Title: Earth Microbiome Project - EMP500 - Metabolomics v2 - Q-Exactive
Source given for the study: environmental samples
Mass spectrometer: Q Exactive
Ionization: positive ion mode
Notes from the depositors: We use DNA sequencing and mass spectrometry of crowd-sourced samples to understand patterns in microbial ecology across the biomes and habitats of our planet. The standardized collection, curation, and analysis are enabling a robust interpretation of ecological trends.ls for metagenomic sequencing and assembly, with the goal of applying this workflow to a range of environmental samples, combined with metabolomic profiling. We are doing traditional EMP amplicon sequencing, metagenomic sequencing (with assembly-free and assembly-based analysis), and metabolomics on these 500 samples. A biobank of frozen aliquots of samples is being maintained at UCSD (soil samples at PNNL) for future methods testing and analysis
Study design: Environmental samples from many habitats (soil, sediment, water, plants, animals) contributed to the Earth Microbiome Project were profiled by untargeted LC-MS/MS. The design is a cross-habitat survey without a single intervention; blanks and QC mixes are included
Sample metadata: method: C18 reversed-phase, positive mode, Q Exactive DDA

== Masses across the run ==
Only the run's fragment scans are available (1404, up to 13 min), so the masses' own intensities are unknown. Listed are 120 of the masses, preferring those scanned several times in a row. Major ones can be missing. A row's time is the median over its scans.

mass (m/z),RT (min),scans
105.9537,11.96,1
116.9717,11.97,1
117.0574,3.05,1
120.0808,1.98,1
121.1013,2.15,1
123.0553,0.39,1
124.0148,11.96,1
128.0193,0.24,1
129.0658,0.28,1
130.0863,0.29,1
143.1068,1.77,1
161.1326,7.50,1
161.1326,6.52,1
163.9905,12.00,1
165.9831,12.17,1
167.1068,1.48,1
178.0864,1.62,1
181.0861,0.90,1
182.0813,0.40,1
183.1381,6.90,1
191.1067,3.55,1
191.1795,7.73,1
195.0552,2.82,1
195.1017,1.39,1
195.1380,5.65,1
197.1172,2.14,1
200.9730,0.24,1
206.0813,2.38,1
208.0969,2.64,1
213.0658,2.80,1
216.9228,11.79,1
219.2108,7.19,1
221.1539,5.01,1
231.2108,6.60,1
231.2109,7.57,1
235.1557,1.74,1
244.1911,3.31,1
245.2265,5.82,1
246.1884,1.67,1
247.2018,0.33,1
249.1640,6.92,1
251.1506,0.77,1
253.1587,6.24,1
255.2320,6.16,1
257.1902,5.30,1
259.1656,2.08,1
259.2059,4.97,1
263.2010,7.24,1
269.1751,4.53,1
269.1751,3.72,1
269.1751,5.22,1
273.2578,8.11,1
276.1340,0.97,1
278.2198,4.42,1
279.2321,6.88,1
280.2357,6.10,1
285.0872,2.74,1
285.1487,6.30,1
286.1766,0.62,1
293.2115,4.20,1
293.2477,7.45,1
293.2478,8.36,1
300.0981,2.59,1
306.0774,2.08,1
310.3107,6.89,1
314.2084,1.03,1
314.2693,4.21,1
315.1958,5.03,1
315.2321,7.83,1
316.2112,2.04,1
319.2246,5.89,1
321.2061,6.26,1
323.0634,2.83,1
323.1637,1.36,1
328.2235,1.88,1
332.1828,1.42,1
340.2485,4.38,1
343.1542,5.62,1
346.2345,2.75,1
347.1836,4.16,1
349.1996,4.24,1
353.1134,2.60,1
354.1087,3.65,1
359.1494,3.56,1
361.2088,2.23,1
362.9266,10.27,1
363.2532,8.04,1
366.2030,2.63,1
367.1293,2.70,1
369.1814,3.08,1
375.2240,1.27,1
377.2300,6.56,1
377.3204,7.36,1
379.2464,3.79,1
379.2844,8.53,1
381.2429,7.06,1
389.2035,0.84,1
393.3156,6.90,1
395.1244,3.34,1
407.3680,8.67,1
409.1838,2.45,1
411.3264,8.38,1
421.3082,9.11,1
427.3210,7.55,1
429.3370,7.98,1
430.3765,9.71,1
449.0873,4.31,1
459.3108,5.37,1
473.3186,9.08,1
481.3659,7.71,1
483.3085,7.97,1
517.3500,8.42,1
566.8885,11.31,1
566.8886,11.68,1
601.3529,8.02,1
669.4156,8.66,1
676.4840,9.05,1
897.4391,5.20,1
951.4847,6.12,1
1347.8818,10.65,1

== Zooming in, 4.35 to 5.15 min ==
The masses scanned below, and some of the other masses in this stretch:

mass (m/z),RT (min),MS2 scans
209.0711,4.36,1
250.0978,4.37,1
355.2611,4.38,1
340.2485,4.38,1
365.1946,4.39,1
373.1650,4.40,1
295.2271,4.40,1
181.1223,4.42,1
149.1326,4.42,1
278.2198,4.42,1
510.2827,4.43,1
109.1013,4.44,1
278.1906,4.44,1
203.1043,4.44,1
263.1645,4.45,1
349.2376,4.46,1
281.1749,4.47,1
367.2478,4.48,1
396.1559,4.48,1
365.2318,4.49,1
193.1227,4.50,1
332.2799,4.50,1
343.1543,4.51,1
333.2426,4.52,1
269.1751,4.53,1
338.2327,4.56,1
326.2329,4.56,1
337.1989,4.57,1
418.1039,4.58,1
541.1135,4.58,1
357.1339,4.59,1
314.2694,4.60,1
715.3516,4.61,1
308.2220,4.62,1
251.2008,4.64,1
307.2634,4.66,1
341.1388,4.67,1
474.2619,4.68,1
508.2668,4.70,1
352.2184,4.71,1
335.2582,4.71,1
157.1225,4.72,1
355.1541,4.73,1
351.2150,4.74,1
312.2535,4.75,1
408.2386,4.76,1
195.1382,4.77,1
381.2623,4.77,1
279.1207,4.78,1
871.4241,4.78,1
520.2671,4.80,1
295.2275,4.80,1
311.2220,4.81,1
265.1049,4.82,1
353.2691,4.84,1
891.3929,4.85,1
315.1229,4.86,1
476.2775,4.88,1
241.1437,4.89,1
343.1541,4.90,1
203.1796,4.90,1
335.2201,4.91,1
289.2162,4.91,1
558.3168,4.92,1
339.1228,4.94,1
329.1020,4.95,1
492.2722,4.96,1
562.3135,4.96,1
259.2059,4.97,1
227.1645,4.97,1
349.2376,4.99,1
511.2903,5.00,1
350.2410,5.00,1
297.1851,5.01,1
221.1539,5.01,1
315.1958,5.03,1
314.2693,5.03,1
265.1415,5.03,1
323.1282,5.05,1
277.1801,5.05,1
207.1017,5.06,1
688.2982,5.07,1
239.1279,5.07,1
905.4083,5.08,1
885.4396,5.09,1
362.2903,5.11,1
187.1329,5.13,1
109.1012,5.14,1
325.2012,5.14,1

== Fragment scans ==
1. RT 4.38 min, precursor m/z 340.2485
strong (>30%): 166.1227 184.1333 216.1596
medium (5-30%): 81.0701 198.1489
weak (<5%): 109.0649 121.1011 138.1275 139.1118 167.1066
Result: Peaks explained: 216.1596 C11H22NO3+, 198.1489 C11H20NO2+, 184.1333 C10H18NO2+, 166.1227 C10H16NO+, 109.0649 C7H9O+, 81.0701 C6H9+. Composition C19H34NO4+; not identified further. Confidence 0.99.

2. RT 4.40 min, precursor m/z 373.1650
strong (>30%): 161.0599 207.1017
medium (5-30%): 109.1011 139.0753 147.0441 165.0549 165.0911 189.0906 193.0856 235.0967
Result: Assigned ions: 235.0967 C13H15O4+, 207.1017 C12H15O3+, 165.0549 C9H9O3+, 161.0599 C10H9O2+. Composition C21H25O6+; not identified further. Confidence 1.00.

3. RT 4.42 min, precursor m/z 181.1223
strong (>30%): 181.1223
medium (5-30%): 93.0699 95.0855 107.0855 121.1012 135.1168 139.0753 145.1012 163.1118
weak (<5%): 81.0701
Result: Peaks explained: 163.1118 C11H15O+, 135.1168 C10H15+, 107.0855 C8H11+, 95.0855 C7H11+. Dihydroactinidiolide, C11H16O2, [M+H]+, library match (level 2). SMILES CC1(C)CCCC2(C)OC(=O)C=C12. Class: Organoheterocyclic compounds / Benzofurans.

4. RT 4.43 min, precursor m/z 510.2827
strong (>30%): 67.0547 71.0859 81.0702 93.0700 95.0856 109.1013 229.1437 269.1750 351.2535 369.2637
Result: Precursor loses C2H8NO4P to 369.2637. Tentative formulas, best first: C23H45NO9P+, score 0.63. If right, neutral C23H44NO9P, [M+H]+. Assuming C23H45NO9P+: assigned product ions: 351.2535 C21H35O4+, 269.1750 C15H25O4+.

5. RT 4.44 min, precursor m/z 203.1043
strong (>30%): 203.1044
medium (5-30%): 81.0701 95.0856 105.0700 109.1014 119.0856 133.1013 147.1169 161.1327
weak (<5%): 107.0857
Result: Comes out with scan 3, and the two masses fit one molecule, C11H16O2, as [M+H]+ there and [M+Na]+ here. That would make the ion C11H16NaO2+.

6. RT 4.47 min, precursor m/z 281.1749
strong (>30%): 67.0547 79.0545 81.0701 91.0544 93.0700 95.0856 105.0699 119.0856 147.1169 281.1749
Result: Peaks explained: 93.0700 C7H9+, 81.0701 C6H9+, 79.0545 C6H7+. Composition C16H25O4+; not identified further. Confidence 1.00.

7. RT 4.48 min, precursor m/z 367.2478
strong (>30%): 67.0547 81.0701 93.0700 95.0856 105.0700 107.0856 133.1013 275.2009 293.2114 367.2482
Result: Assigned ions: 293.2114 C18H29O3+, 275.2009 C18H27O2+, 81.0701 C6H9+, 67.0547 C5H7+. Composition C21H35O5+; not identified further. Confidence 0.96.

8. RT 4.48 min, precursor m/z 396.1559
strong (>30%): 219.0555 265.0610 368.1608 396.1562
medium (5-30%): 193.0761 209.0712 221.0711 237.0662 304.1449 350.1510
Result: Assigned ions: 368.1608 C20H22N3O4+, 350.1510 C20H20N3O3+, 265.0610 C15H9N2O3+, 237.0662 C14H9N2O2+, 221.0711 C14H9N2O+, 193.0761 C13H9N2+. Ion C21H22N3O5+, likely [M+H]+ of C21H21N3O5; structure open. Confidence 0.98.

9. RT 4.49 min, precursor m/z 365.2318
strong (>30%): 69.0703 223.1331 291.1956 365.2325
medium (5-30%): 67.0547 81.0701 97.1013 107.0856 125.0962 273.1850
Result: Fragments: 291.1956 C18H27O3+, 69.0703 C5H9+. Composition C21H33O5+; not identified further. Confidence 0.99.

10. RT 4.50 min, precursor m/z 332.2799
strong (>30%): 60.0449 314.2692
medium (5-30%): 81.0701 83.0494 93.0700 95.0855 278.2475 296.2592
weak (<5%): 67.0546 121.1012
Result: Assigned product ions: 314.2692 C18H36NO3+, 296.2592 C18H34NO2+, 83.0494 C5H7O+, 60.0449 C2H6NO+. Ion C18H38NO4+, likely [M+H]+ of C18H37NO4; structure open. Confidence 0.94.
Structure candidates for C18H37NO4 [M+H]+, most likely first: OCC(O)CCCCCCCCCCC1CCC(O)C(CO)N1, p=0.14 | something else, p=0.86

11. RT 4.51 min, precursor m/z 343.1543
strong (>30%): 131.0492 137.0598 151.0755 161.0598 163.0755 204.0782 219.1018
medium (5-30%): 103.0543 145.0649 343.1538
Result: Fragment formulas: 163.0755 C10H11O2+, 137.0598 C8H9O2+. Composition C20H23O5+; not identified further. Confidence 1.00.

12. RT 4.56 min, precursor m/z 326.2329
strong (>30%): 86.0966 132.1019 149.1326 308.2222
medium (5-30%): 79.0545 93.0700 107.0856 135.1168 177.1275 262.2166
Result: Fragment formulas: 308.2222 C18H30NO3+, 262.2166 C17H28NO+, 132.1019 C6H14NO2+, 86.0966 C5H12N+. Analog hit: 3-hydroxylauroyl leucine | CCCCCCCCCC(O)CC(=O)NC(CC(C)C)C(=O)O | [M+H]+ | delta -4.0313 | -H4. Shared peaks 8, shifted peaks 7. Formula C18H31NO4, [M+H]+. Most simply four fewer hydrogens (two more double bonds or rings), position undetermined. The link is tentative.

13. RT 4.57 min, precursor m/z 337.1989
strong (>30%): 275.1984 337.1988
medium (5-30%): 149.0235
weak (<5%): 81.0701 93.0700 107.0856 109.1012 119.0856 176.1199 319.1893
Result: Ion C17H30NaO5+, likely [M+Na]+ of C17H30O5; structure open. Confidence 0.92.

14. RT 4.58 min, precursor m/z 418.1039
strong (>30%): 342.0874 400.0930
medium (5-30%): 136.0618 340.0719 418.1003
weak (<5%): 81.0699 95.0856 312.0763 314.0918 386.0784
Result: Assigned ions: 400.0930 C22H14N3O5+, 342.0874 C20H12N3O3+, 314.0918 C19H12N3O2+. Ion C22H16N3O6+, likely [M+H]+ of C22H15N3O6; structure open. Confidence 0.85.

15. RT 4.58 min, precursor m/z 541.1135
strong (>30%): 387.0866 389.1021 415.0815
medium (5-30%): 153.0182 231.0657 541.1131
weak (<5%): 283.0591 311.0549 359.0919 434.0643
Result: C30H20O10, seen as [M+H]+. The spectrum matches Volkensiflavone, O=C1c2c(O)cc(O)cc2OC(c2ccc(O)cc2)C1c1c(O)cc(O)c2c(=O)cc(-c3ccc(O)cc3)oc12 (MSI level 2). (Phenylpropanoids and polyketides > Flavonoids)

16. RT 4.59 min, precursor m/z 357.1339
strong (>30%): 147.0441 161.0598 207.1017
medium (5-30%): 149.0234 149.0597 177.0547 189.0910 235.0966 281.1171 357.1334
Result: Assigned product ions: 207.1017 C12H15O3+, 177.0547 C10H9O3+, 161.0598 C10H9O2+, 147.0441 C9H7O2+. Composition C20H21O6+; not identified further. Confidence 1.00.

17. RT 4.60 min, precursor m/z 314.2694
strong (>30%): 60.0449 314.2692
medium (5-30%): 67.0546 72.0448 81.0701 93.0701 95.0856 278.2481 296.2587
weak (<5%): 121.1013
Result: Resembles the [M+H]+ spectrum of 3-hydroxyhexadecanoyl glycine (CCCCCCCCCCCCCC(O)CC(=O)NCC(=O)O, m/z 330.2639); the precursor differs by -O. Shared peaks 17, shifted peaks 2. That gives C18H35NO3 ([M+H]+). Reads as one oxygen fewer (a deoxy form). Treat the relationship as a lead only.

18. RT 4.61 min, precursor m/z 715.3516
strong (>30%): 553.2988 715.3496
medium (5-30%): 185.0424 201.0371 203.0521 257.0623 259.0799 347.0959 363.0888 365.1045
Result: Assigned ions: 553.2988 C27H46NaO10+, 347.0959 C12H20NaO10+. Ion C33H56NaO15+, likely [M+Na]+ of C33H56O15; structure open. Confidence 0.94.

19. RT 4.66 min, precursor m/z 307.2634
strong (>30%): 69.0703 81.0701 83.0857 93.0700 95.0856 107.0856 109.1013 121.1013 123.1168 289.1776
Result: Peaks explained: 109.1013 C8H13+, 107.0856 C8H11+, 95.0856 C7H11+, 93.0700 C7H9+, 81.0701 C6H9+, 69.0703 C5H9+. Composition C20H35O2+; not identified further. Confidence 1.00.

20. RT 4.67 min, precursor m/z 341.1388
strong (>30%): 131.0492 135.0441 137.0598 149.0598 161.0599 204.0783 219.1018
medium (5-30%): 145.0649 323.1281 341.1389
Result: Fragment formulas: 219.1018 C13H15O3+, 161.0599 C10H9O2+, 137.0598 C8H9O2+, 135.0441 C8H7O2+. Composition C20H21O5+; not identified further. Confidence 1.00.

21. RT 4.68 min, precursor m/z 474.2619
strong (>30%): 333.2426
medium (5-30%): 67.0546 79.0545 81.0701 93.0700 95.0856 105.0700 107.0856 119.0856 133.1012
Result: Peaks explained: 333.2426 C21H33O3+, 93.0700 C7H9+, 81.0701 C6H9+. LPE 18:4, C23H40NO7P, [M+H]+; lysophosphatidylethanolamine by its class-specific fragments.

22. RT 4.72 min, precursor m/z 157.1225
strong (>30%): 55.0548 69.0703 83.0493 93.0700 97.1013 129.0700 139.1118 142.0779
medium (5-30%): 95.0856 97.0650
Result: Precursor loses H2O to 139.1118, C2H4O2 to 97.1013. Fragments: 83.0493 C5H7O+, 69.0703 C5H9+, 55.0548 C4H7+. Ion C9H17O2+, likely [M+H]+ of C9H16O2; structure open. Confidence 0.80.
Structure candidates for C9H16O2 [M+H]+, most likely first: Delta-nonalactone, CCCCC1CCCC(=O)O1, p=0.08 | Allyl hexanoate, C=CCOC(=O)CCCCC, p=0.04 | something else, p=0.88

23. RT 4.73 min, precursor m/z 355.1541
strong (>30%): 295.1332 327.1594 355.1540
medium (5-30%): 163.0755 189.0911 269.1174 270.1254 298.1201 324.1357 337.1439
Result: Assigned product ions: 337.1439 C21H21O4+, 327.1594 C20H23O4+, 295.1332 C19H19O3+, 269.1174 C17H17O3+, 189.0911 C12H13O2+, 163.0755 C10H11O2+. Composition C21H23O5+; not identified further. Confidence 0.99.

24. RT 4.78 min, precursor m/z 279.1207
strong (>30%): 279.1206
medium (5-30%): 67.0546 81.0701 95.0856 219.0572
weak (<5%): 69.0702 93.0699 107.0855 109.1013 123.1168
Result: Assigned product ions: 95.0856 C7H11+, 93.0699 C7H9+, 81.0701 C6H9+, 67.0546 C5H7+. Ion formula probably C13H20NaO5+. Confidence 0.70.

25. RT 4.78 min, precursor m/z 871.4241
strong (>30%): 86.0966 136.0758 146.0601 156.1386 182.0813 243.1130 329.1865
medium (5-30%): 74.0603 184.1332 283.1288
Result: By mass alone: 156.1386 C9H18NO+, 136.0758 C8H10NO+, 86.0966 C5H12N+, 74.0603 C3H8NO+. Possible markers: 136.0758 (tyrosine immonium), 86.0966 (leucine or isoleucine immonium).

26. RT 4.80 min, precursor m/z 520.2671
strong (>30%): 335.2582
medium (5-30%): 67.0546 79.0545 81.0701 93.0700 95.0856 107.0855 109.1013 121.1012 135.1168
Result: Assigned ions: 335.2582 C21H35O3+, 95.0856 C7H11+, 81.0701 C6H9+, 67.0546 C5H7+. Composition C24H43NO9P+; not identified further. Confidence 0.99. Class: Glycerophospholipids.

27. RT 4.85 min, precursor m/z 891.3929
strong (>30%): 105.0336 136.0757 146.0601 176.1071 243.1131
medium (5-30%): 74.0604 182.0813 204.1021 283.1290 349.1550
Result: By mass alone: 136.0757 C8H10NO+, 74.0604 C3H8NO+. Possible markers: 136.0757 (tyrosine immonium).

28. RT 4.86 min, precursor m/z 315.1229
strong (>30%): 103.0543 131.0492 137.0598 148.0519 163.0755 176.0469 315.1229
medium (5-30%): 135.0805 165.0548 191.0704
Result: Assigned product ions: 163.0755 C10H11O2+, 137.0598 C8H9O2+. Ion C18H19O5+, likely [M+H]+ of C18H18O5; structure open. Confidence 1.00.

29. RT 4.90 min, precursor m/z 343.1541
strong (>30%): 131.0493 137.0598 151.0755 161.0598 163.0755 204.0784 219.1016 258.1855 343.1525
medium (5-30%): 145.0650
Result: Peaks explained: 163.0755 C10H11O2+, 137.0598 C8H9O2+. Composition C20H23O5+; not identified further. Confidence 1.00.

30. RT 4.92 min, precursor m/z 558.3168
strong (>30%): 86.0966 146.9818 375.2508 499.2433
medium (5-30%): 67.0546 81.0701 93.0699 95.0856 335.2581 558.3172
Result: Assigned product ions: 375.2508 C21H36NaO4+, 146.9818 C2H5NaO4P+, 86.0966 C5H12N+. Ion C26H50NNaO8P+, likely [M+Na]+ of C26H50NO8P; structure open. Confidence 0.95. Class: Glycerophospholipids.

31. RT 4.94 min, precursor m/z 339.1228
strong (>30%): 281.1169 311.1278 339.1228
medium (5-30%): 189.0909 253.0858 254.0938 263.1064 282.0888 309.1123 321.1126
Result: Composition C20H19O5+; not identified further. Confidence 0.99.

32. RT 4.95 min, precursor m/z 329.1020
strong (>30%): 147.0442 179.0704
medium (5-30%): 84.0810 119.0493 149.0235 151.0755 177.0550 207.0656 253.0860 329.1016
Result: Fragment formulas: 179.0704 C10H11O3+, 151.0755 C9H11O2+, 147.0442 C9H7O2+. The ion is best explained as C18H17O6+.

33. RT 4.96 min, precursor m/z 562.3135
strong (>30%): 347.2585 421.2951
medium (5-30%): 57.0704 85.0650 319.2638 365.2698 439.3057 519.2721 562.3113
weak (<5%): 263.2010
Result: Precursor loses C2H8NO4P to 421.2951. Ion formula probably C27H49NO9P+. This spectrum alone may not be enough to confirm it. Confidence 0.50.

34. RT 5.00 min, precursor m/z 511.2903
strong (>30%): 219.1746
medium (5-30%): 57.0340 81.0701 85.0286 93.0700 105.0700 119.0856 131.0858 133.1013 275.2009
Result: Assigned product ions: 275.2009 C18H27O2+, 219.1746 C15H23O+. Ion formula probably C27H43O9+. Confidence 0.78.

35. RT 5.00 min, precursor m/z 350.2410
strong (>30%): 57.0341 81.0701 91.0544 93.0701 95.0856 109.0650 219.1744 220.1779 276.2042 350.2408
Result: Composition C21H33O4+; not identified further. The selected precursor is its M+1 isotope peak. Confidence 0.95.

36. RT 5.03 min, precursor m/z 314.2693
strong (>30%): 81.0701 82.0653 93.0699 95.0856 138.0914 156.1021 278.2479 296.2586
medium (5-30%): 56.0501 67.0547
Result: Peaks explained: 296.2586 C18H34NO2+, 82.0653 C5H8N+. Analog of SPB 17:1;O2; mass difference +27.9949, +CO. (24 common, 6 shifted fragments) Likely C18H35NO3, observed as [M+H]+. Treat the relationship as a lead only.

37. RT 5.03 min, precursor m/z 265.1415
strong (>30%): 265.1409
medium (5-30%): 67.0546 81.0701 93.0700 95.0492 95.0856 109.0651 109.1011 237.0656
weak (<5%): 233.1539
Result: Peaks explained: 109.1011 C8H13+, 95.0856 C7H11+, 81.0701 C6H9+. Ion C13H22NaO4+, likely [M+Na]+ of C13H22O4; structure open. Confidence 0.74.

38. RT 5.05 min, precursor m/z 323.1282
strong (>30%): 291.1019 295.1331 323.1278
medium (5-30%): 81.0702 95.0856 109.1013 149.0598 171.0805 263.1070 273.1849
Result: Fragments: 295.1331 C19H19O3+, 291.1019 C19H15O3+, 149.0598 C9H9O2+. Composition C20H19O4+; not identified further. Confidence 0.95.

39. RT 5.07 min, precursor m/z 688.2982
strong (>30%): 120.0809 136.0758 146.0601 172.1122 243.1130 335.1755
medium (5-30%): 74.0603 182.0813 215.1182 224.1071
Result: By mass alone: 172.1122 C12H14N+, 136.0758 C8H10NO+, 120.0809 C8H10N+, 74.0603 C3H8NO+. Possible markers: 136.0758 (tyrosine immonium), 120.0809 (phenylalanine immonium).

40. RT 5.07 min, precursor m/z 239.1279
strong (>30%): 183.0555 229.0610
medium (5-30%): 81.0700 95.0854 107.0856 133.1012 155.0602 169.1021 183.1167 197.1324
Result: Precursor loses C5H8O4 to 107.0856. Composition C13H19O4+; not identified further. A better scan would help confirm this.

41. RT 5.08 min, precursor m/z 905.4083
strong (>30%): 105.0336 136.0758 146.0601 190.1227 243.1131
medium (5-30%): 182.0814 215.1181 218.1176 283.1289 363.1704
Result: By mass alone: 136.0758 C8H10NO+. Possible markers: 136.0758 (tyrosine immonium).

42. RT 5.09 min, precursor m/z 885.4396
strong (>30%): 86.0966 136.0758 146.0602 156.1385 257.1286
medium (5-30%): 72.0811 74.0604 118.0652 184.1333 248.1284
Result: By mass alone: 156.1385 C9H18NO+, 136.0758 C8H10NO+, 118.0652 C8H8N+, 86.0966 C5H12N+, 72.0811 C4H10N+. Possible markers: 136.0758 (tyrosine immonium), 86.0966 (leucine or isoleucine immonium).

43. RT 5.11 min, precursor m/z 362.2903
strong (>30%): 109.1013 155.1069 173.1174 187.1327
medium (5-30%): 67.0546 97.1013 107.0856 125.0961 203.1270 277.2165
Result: Assigned product ions: 187.1327 C10H19O3+, 173.1174 C9H17O3+, 155.1069 C9H15O2+, 109.1013 C8H13+. Ion C19H40NO5+, likely [M+NH4]+ of C19H36O5; structure open. Confidence 0.97. Class: Fatty Acyls.

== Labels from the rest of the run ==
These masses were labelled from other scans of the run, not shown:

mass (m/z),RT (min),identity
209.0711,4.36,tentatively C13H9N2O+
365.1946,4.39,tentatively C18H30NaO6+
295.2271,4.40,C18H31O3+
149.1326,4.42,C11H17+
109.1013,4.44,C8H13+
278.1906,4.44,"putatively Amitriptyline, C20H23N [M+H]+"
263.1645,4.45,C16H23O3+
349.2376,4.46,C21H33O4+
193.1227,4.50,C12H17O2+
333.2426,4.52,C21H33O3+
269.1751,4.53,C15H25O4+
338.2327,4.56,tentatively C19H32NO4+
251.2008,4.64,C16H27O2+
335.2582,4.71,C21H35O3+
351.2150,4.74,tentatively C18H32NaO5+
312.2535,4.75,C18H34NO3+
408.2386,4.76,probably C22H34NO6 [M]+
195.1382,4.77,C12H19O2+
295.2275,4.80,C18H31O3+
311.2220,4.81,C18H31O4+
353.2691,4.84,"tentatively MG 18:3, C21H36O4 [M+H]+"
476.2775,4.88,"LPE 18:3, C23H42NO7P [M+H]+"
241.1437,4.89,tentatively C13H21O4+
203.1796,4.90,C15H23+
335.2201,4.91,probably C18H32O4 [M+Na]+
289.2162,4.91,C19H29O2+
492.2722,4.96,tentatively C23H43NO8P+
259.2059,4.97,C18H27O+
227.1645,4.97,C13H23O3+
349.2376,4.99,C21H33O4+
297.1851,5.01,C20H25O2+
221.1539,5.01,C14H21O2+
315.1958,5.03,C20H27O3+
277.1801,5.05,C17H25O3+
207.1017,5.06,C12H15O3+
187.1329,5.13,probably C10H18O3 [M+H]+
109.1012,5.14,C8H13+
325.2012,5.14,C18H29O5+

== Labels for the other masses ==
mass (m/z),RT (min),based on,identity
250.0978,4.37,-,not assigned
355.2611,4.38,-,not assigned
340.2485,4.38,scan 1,C19H34NO4+
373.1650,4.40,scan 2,C21H25O6+
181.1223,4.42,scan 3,"putatively Dihydroactinidiolide, C11H16O2 [M+H]+"
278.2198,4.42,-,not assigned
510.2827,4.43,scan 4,not assigned
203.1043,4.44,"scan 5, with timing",probably [M+Na]+ of the molecule that gives 181.1223 (putatively Dihydroactinidiolide)
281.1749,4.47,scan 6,C16H25O4+
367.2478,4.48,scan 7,C21H35O5+
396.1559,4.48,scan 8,probably C21H21N3O5 [M+H]+
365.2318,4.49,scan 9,C21H33O5+
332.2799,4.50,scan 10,probably C18H37NO4 [M+H]+
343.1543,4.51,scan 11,C20H23O5+
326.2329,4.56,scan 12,probably C18H31NO4 [M+H]+
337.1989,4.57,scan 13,probably C17H30O5 [M+Na]+
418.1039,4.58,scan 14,probably C22H15N3O6 [M+H]+
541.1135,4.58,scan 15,"putatively Volkensiflavone, C30H20O10 [M+H]+"
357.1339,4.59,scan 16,C20H21O6+
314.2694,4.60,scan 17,probably C18H35NO3 [M+H]+
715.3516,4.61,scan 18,probably C33H56O15 [M+Na]+
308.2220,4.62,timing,probably [M+H-H2O]+ of the molecule that gives 326.2329 (C18H31NO4)
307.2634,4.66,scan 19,C20H35O2+
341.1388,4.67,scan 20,C20H21O5+
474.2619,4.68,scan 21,"LPE 18:4, C23H40NO7P [M+H]+"
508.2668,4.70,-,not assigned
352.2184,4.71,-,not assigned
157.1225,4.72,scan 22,probably C9H16O2 [M+H]+
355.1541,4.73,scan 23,C21H23O5+
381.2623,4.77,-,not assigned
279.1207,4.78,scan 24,tentatively C13H20NaO5+
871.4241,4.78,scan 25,not assigned
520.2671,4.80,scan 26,C24H43NO9P+
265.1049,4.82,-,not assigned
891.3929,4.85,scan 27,not assigned
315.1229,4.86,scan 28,probably C18H18O5 [M+H]+
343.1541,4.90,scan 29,C20H23O5+
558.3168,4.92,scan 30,probably C26H50NO8P [M+Na]+
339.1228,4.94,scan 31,C20H19O5+
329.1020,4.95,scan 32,C18H17O6+
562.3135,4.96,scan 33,tentatively C27H49NO9P+
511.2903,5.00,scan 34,tentatively C27H43O9+
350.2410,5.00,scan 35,perhaps an isotope peak of C21H33O4+
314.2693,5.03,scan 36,probably C18H35NO3 [M+H]+
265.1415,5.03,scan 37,probably C13H22O4 [M+Na]+
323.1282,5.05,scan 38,C20H19O4+
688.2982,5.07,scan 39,not assigned
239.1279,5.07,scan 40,probably C13H19O4+
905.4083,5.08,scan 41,not assigned
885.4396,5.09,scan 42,not assigned
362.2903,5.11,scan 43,probably C19H36O5 [M+NH4]+

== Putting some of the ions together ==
- At 4.42 min, 2 masses probably come from one molecule, putatively Dihydroactinidiolide (C11H16O2): 181.1223 [M+H]+ and 203.1043 [M+Na]+.
- At 4.56 min, 2 masses probably come from one molecule, C18H31NO4: 326.2329 [M+H]+ and 308.2220 [M+H-H2O]+.